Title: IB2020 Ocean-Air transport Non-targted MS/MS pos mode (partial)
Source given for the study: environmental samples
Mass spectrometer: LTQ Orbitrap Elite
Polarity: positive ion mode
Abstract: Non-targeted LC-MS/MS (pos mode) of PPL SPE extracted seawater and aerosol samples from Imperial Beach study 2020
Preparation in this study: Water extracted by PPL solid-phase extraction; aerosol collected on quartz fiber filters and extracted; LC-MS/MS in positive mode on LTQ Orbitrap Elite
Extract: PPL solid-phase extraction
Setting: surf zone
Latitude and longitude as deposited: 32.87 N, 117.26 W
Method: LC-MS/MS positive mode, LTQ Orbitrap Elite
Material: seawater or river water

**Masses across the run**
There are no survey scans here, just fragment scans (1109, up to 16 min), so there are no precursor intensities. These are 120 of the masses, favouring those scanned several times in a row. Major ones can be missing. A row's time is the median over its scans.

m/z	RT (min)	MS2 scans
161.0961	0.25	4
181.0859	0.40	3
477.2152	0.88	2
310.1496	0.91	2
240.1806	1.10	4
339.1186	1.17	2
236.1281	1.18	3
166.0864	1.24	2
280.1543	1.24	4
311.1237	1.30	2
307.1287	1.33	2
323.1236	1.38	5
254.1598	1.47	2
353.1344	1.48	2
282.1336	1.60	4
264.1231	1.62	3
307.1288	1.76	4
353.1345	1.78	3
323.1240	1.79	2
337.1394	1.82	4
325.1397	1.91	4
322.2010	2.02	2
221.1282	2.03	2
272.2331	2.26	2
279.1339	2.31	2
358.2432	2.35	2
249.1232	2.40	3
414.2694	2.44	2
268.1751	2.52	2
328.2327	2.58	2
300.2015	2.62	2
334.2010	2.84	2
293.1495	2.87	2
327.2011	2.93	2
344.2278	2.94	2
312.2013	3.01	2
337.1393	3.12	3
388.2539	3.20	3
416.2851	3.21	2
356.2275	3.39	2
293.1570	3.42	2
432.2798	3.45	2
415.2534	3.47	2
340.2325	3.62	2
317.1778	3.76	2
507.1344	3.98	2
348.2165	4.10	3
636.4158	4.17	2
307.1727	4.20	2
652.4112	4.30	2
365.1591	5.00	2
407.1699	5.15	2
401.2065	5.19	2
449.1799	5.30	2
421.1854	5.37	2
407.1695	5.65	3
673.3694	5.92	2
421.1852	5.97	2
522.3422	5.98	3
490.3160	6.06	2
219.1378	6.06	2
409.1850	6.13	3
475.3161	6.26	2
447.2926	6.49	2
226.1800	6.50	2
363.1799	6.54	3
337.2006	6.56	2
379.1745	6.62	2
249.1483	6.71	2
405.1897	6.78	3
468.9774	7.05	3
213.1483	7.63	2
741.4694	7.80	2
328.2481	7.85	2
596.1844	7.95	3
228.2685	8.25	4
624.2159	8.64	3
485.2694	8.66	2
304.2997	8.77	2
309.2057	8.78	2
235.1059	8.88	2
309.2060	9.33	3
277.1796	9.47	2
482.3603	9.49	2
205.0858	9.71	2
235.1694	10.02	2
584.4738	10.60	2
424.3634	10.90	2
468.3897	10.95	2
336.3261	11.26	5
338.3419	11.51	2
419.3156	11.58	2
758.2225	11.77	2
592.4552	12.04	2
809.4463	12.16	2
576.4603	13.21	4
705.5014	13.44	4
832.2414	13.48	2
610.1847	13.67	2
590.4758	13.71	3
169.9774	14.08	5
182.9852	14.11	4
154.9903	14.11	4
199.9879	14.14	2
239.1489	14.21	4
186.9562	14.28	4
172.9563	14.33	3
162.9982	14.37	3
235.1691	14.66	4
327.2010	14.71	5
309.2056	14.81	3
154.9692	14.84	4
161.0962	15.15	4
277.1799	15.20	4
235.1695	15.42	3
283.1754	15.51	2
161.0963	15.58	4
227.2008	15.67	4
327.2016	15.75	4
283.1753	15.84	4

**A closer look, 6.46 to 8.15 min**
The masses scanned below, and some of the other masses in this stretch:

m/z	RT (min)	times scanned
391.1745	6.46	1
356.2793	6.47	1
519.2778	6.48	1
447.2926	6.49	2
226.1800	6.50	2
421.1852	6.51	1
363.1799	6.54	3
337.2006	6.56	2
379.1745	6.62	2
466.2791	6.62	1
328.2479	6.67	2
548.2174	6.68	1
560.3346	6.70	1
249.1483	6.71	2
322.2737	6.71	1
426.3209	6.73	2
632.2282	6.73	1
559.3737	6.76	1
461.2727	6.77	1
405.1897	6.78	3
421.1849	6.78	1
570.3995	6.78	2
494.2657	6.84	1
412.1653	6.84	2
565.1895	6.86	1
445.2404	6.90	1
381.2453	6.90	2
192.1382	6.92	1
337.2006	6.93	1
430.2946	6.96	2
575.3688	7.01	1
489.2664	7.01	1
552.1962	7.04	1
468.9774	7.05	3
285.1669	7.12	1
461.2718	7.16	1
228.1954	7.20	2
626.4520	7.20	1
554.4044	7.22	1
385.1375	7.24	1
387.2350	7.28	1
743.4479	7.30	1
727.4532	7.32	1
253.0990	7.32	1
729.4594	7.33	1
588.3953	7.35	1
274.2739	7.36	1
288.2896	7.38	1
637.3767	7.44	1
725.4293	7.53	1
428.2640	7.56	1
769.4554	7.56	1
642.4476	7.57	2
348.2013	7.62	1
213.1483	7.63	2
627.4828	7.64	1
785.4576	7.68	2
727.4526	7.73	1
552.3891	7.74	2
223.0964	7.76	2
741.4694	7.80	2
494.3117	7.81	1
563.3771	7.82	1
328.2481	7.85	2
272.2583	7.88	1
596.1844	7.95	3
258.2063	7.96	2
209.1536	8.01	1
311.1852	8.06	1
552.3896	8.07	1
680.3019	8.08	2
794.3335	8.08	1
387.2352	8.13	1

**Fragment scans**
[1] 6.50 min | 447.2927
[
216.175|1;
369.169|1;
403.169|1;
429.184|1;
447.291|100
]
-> Best ion formula, uncertain: C21H44NaO8+. This ion alone may not settle the call.

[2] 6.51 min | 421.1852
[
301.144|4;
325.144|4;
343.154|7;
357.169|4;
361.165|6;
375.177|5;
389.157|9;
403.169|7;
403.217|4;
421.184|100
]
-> Likely formula C22H28O8 ([M+H]+, ion C22H29O8+).

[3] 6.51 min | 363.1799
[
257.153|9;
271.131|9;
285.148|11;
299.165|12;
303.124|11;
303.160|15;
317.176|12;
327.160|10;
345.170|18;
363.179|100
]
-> Ion formula C20H27O6+; adduct and structure open. This scan alone may not settle the call.

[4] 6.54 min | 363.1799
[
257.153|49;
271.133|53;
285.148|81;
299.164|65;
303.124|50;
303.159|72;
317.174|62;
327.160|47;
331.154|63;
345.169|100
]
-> Mass differences fit CH2O2 to 317.174. No formula scored well. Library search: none.

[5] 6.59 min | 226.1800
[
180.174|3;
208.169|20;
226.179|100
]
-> Likely formula C13H23NO2 ([M+H]+, ion C13H24NO2+). Confidence 0.82.
Peaks:
  226.179: precursor
  208.169: C13H22NO+ (H2O lost)
  180.174: C12H22N+ (CH2O2 lost)

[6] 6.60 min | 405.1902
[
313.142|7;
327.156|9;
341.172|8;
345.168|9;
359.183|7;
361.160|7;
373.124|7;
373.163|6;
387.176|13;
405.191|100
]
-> Mass differences fit CH4O to 373.163, CH2O2 to 359.183, C2H4O2 to 345.168, CH2O2 + H2O to 341.172. No formula scored well. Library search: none.

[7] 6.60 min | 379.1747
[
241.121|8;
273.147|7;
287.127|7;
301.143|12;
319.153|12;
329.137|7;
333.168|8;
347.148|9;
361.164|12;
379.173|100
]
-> Likely formula C20H26O7 ([M+H]+, ion C20H27O7+). Confidence 0.87.
Peaks:
  379.173: precursor
  361.164: C20H25O6+ (H2O lost)
  347.148: C19H23O6+ (CH4O lost)
  333.168: C19H25O5+ (CH2O2 lost)
  329.137: C19H21O5+
  319.153: C18H23O5+ (C2H4O2 lost)
  301.143: C18H21O4+ (C2H6O3 lost)
  287.127: C17H19O4+ (C3H8O3 lost)
  273.147: C17H21O3+ (C3H6O4 lost)
  241.121: C16H17O2+ (C4H10O5 lost)

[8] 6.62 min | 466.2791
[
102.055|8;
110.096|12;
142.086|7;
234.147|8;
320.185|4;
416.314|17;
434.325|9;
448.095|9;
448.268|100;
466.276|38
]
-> Best ion formula, uncertain: C25H40NO7+. Confidence 0.70.
Peaks:
  466.276: precursor
  448.268: C25H38NO6+ (H2O lost)
  320.185: C18H26NO4+ (C7H14O3 lost)
  234.147: C14H20NO2+
  142.086: C7H12NO2+
  110.096: C7H12N+
  102.055: C4H8NO2+

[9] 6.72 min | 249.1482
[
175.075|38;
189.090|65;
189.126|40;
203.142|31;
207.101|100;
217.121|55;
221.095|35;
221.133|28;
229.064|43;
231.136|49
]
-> Mass differences fit H2O to 231.136, CH4O to 217.121, C3H6 to 207.101, C2H4O2 to 189.126. Tentative formulas, best first: C15H21O3+ 0.93. If C15H21O3+: assigned ions: 231.136 C15H19O2+, 217.121 C14H17O2+, 207.101 C12H15O3+, 203.142 C14H19O+, 189.126 C13H17O+, 189.090 C12H13O2+, 175.075 C11H11O2+. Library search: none.

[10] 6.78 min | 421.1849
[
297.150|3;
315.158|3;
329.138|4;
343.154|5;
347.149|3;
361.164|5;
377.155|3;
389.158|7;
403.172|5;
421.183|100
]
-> Likely formula C22H28O8 ([M+H]+, ion C22H29O8+). Confidence 0.87.
Peaks:
  421.183: precursor
  403.172: C22H27O7+ (H2O lost)
  389.158: C21H25O7+ (CH4O lost)
  343.154: C20H23O5+ (C2H6O3 lost)
  315.158: C19H23O4+ (C3H6O4 lost)

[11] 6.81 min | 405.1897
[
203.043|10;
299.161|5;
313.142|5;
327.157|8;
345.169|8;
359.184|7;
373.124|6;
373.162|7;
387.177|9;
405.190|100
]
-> Likely formula C22H28O7 ([M+H]+, ion C22H29O7+). Confidence 0.89.
Peaks:
  405.190: precursor
  373.162: C21H25O6+ (CH4O lost)
  359.184: C21H27O5+ (CH2O2 lost)
  345.169: C20H25O5+ (C2H4O2 lost)
  327.157: C20H23O4+ (C2H6O3 lost)
  313.142: C19H21O4+ (C3H8O3 lost)

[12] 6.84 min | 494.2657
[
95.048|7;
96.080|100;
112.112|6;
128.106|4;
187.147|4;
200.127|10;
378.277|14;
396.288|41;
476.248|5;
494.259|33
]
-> Mass differences fit H3PO4 to 396.288. Low-mass fragments fit 112.112 C7H14N+, 96.080 C6H10N+, 95.048 C6H7O+. Tentative formulas, best first: C26H41NO6P+ 0.16. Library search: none.

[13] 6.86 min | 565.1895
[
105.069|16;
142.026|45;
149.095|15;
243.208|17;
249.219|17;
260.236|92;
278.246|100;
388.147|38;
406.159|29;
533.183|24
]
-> Low-mass fragments fit 149.095 C10H13O+. No formula scored well. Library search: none.

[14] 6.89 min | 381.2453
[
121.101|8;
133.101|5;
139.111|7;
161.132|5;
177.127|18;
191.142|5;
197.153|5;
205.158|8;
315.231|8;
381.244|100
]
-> Tentative formulas, best first: C22H37O3S+ 0.53. If C22H37O3S+: fragments: 315.231 C21H31O2+, 205.158 C14H21O+, 197.153 C12H21O2+, 191.142 C13H19O+, 177.127 C12H17O+, 161.132 C12H17+, 139.111 C9H15O+, 133.101 C10H13+, 121.101 C9H13+. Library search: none.

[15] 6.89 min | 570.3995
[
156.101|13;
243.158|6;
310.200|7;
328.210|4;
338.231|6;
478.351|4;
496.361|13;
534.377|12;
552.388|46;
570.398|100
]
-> Likely formula C31H55NO8 ([M+H]+, ion C31H56NO8+). Confidence 0.75.
Peaks:
  570.398: precursor
  552.388: C31H54NO7+ (H2O lost)
  534.377: C31H52NO6+ (2 H2O lost)
  496.361: C28H50NO6+ (C3H6O2 lost)
  478.351: C28H48NO5+ (C3H8O3 lost)
  338.231: C19H32NO4+
  328.210: C17H30NO5+
  310.200: C17H28NO4+
  243.158: C13H23O4+
  156.101: C8H14NO2+

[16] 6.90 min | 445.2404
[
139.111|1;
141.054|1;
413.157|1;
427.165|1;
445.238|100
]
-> Likely formula C20H38O9 ([M+Na]+, ion C20H38NaO9+). This ion alone may not settle the call. Confidence 0.88.
Peaks:
  445.238: precursor
  141.054: C7H9O3+
  139.111: C9H15O+

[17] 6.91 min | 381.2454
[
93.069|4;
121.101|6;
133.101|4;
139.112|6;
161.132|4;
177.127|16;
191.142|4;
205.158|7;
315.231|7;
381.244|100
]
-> Tentative formulas, best first: C22H37O3S+ 0.55. If C22H37O3S+: fragment formulas: 315.231 C21H31O2+, 205.158 C14H21O+, 191.142 C13H19O+, 177.127 C12H17O+, 161.132 C12H17+, 139.112 C9H15O+, 133.101 C10H13+, 121.101 C9H13+, 93.069 C7H9+. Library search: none.

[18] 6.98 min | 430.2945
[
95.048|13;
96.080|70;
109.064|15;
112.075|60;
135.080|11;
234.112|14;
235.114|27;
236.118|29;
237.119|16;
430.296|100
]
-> Best ion formula, uncertain: C26H40NO4+. Confidence 0.82.
Peaks:
  430.296: precursor
  236.118: C17H16O+•
  234.112: C13H16NO3+ (C13H24O lost)
  135.080: C9H11O+
  112.075: C6H10NO+
  109.064: C7H9O+
  96.080: C6H10N+
  95.048: C6H7O+

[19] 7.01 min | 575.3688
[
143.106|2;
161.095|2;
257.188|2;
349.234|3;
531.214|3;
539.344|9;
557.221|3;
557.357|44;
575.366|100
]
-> Likely formula C32H50N2O7 ([M+H]+, ion C32H51N2O7+). This scan alone may not settle the call. Confidence 0.74.
Peaks:
  575.366: precursor
  557.357: C32H49N2O6+ (H2O lost)
  539.344: C32H47N2O5+ (2 H2O lost)
  257.188: C18H25O+
  161.095: C11H13O+
  143.106: C8H15O2+

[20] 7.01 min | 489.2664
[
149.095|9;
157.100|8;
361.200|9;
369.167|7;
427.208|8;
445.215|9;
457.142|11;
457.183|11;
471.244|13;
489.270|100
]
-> Best ion formula, uncertain: C22H42NaO10+. This ion alone may not settle the call.

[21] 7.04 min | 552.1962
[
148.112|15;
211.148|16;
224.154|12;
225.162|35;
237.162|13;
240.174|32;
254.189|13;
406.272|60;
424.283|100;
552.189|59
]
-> Low-mass fragments fit 148.112 C10H14N+. No formula scored well. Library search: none.

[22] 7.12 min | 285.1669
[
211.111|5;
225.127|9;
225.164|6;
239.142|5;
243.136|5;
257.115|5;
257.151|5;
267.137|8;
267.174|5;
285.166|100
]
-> Probably not a sample metabolite as such: calcium adduct ion, CaC10H28N3O2Na+. Confidence 0.51.

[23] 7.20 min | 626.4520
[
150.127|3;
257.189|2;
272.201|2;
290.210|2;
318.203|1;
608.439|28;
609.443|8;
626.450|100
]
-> Best ion formula, uncertain: C37H60N3O5+. Confidence 0.69.
Peaks:
  626.450: precursor
  608.439: C37H58N3O4+ (H2O lost)
  290.210: C18H28NO2+
  272.201: C18H26NO+
  257.189: C18H25O+
  150.127: C10H16N+

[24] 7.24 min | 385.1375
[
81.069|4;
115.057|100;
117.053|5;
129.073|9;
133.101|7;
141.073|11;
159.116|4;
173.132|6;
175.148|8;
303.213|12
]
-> Low-mass fragments fit 173.132 C13H17+, 133.101 C10H13+. No formula scored well. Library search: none.

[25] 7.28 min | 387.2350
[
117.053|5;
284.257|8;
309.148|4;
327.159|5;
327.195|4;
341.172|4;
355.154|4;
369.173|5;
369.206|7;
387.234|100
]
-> Ion formula C18H36NaO7+; adduct and structure open. This ion alone may not settle the call.

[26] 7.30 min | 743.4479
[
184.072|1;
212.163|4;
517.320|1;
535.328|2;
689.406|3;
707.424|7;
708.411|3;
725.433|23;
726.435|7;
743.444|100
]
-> Best ion formula, uncertain: C41H63N2O10+. Confidence 0.60.
Peaks:
  743.444: precursor
  725.433: C41H61N2O9+ (H2O lost)
  707.424: C41H59N2O8+ (2 H2O lost)
  212.163: C12H22NO2+

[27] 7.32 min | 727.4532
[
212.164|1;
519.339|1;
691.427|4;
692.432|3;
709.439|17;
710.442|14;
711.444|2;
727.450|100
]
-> Likely formula C41H62N2O9 ([M+H]+, ion C41H63N2O9+). Confidence 0.76.
Peaks:
  727.450: precursor
  709.439: C41H61N2O8+ (H2O lost)
  691.427: C41H59N2O7+ (2 H2O lost)
  519.339: C29H47N2O6+
  212.164: C12H22NO2+

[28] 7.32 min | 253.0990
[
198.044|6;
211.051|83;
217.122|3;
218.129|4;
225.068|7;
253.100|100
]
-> Mass differences fit C3H6 to 211.051. Tentative formulas, best first: C14H18ClO2+ 0.72. If C14H18ClO2+: fragment formulas: 225.068 C12H14ClO2+, 217.122 C14H17O2+, 211.051 C11H12ClO2+. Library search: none.

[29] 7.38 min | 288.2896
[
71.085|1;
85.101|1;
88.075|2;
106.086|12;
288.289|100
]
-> Ion formula C17H38NO2+; adduct and structure open. Confidence 1.00.
Peaks:
  288.289: precursor
  85.101: C6H13+
  71.085: C5H11+

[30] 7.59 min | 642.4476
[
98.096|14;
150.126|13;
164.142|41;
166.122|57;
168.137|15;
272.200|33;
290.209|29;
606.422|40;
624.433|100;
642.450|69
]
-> Mass differences fit H2O to 624.433. Tentative formulas, best first: C37H60N3O6+ 0.85. If C37H60N3O6+: fragments: 624.433 C37H58N3O5+, 606.422 C37H56N3O4+, 290.209 C18H28NO2+, 272.200 C18H26NO+, 168.137 C10H18NO+, 166.122 C10H16NO+, 164.142 C11H18N+, 150.126 C10H16N+, 98.096 C6H12N+. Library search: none.

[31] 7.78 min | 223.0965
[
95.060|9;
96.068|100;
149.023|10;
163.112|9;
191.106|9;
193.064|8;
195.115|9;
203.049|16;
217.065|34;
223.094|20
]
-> Ion formula C12H15O4+; adduct and structure open. This scan alone may not settle the call.

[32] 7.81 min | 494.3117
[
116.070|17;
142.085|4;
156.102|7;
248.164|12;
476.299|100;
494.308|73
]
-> Ion formula C27H44NO7+; adduct and structure open. Confidence 1.00.
Peaks:
  494.308: precursor
  476.299: C27H42NO6+ (H2O lost)
  248.164: C15H22NO2+
  156.102: C8H14NO2+
  142.085: C7H12NO2+
  116.070: C5H10NO2+

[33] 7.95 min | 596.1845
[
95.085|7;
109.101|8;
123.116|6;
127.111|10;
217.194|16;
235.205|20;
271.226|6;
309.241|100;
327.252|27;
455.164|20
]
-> Mass differences fit C2H8NO4P to 455.164. Low-mass fragments fit 127.111 C8H15O+, 123.116 C9H15+, 109.101 C8H13+, 95.085 C7H11+. Tentative formulas, best first: C22H35N3O14P+ 0.08. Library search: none.

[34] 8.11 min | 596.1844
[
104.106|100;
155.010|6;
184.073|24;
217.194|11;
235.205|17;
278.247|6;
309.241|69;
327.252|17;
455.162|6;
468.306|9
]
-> Low-mass fragments fit 104.106 C5H14NO+. Often a marker: 104.106 (choline); isomers are possible. No formula scored well. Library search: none.

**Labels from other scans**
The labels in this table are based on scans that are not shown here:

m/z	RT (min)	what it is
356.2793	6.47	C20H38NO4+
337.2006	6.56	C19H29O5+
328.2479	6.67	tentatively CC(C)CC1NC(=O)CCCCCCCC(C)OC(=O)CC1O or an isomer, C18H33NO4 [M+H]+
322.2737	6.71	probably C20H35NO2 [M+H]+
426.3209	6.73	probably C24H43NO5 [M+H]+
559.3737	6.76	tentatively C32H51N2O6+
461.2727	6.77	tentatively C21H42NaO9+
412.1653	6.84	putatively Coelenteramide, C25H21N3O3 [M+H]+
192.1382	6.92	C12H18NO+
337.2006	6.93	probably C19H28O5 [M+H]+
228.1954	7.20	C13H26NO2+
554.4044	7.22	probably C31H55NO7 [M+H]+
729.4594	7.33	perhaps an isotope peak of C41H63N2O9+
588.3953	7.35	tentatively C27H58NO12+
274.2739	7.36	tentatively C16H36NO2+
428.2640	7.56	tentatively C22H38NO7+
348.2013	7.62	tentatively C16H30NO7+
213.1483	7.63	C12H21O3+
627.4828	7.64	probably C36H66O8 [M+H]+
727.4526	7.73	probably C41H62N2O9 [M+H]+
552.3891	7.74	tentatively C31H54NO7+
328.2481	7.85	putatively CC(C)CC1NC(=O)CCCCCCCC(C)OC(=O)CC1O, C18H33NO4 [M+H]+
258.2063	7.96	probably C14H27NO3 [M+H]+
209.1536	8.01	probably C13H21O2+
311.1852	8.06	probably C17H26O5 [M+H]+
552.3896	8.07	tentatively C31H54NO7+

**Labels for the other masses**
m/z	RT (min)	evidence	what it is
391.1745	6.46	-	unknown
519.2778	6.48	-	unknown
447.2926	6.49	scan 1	tentatively C21H44NaO8+
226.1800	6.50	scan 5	probably C13H23NO2 [M+H]+
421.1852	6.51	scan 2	probably C22H28O8 [M+H]+
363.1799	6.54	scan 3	probably C20H27O6+
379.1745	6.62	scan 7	probably C20H26O7 [M+H]+
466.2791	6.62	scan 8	tentatively C25H40NO7+
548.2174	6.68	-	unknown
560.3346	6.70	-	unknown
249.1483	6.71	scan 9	unknown
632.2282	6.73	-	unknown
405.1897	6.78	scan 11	probably C22H28O7 [M+H]+
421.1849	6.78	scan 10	probably C22H28O8 [M+H]+
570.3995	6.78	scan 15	probably C31H55NO8 [M+H]+
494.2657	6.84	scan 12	unknown
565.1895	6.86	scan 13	unknown
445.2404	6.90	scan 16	probably C20H38O9 [M+Na]+
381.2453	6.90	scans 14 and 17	unknown
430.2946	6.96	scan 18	tentatively C26H40NO4+
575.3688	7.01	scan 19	probably C32H50N2O7 [M+H]+
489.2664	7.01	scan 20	tentatively C22H42NaO10+
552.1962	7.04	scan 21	unknown
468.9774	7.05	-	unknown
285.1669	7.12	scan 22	probably a calcium adduct ion
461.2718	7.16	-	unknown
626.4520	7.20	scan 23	tentatively C37H60N3O5+
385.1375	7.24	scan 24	unknown
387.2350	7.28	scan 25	probably C18H36NaO7+
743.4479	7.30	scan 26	tentatively C41H63N2O10+
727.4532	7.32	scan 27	probably C41H62N2O9 [M+H]+
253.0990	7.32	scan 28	unknown
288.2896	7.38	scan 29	C17H38NO2+
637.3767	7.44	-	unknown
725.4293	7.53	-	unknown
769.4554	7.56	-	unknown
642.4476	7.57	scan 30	unknown
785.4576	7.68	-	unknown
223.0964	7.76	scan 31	probably C12H15O4+
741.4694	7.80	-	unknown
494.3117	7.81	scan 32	C27H44NO7+
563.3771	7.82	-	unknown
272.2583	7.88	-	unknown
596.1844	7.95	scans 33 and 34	unknown
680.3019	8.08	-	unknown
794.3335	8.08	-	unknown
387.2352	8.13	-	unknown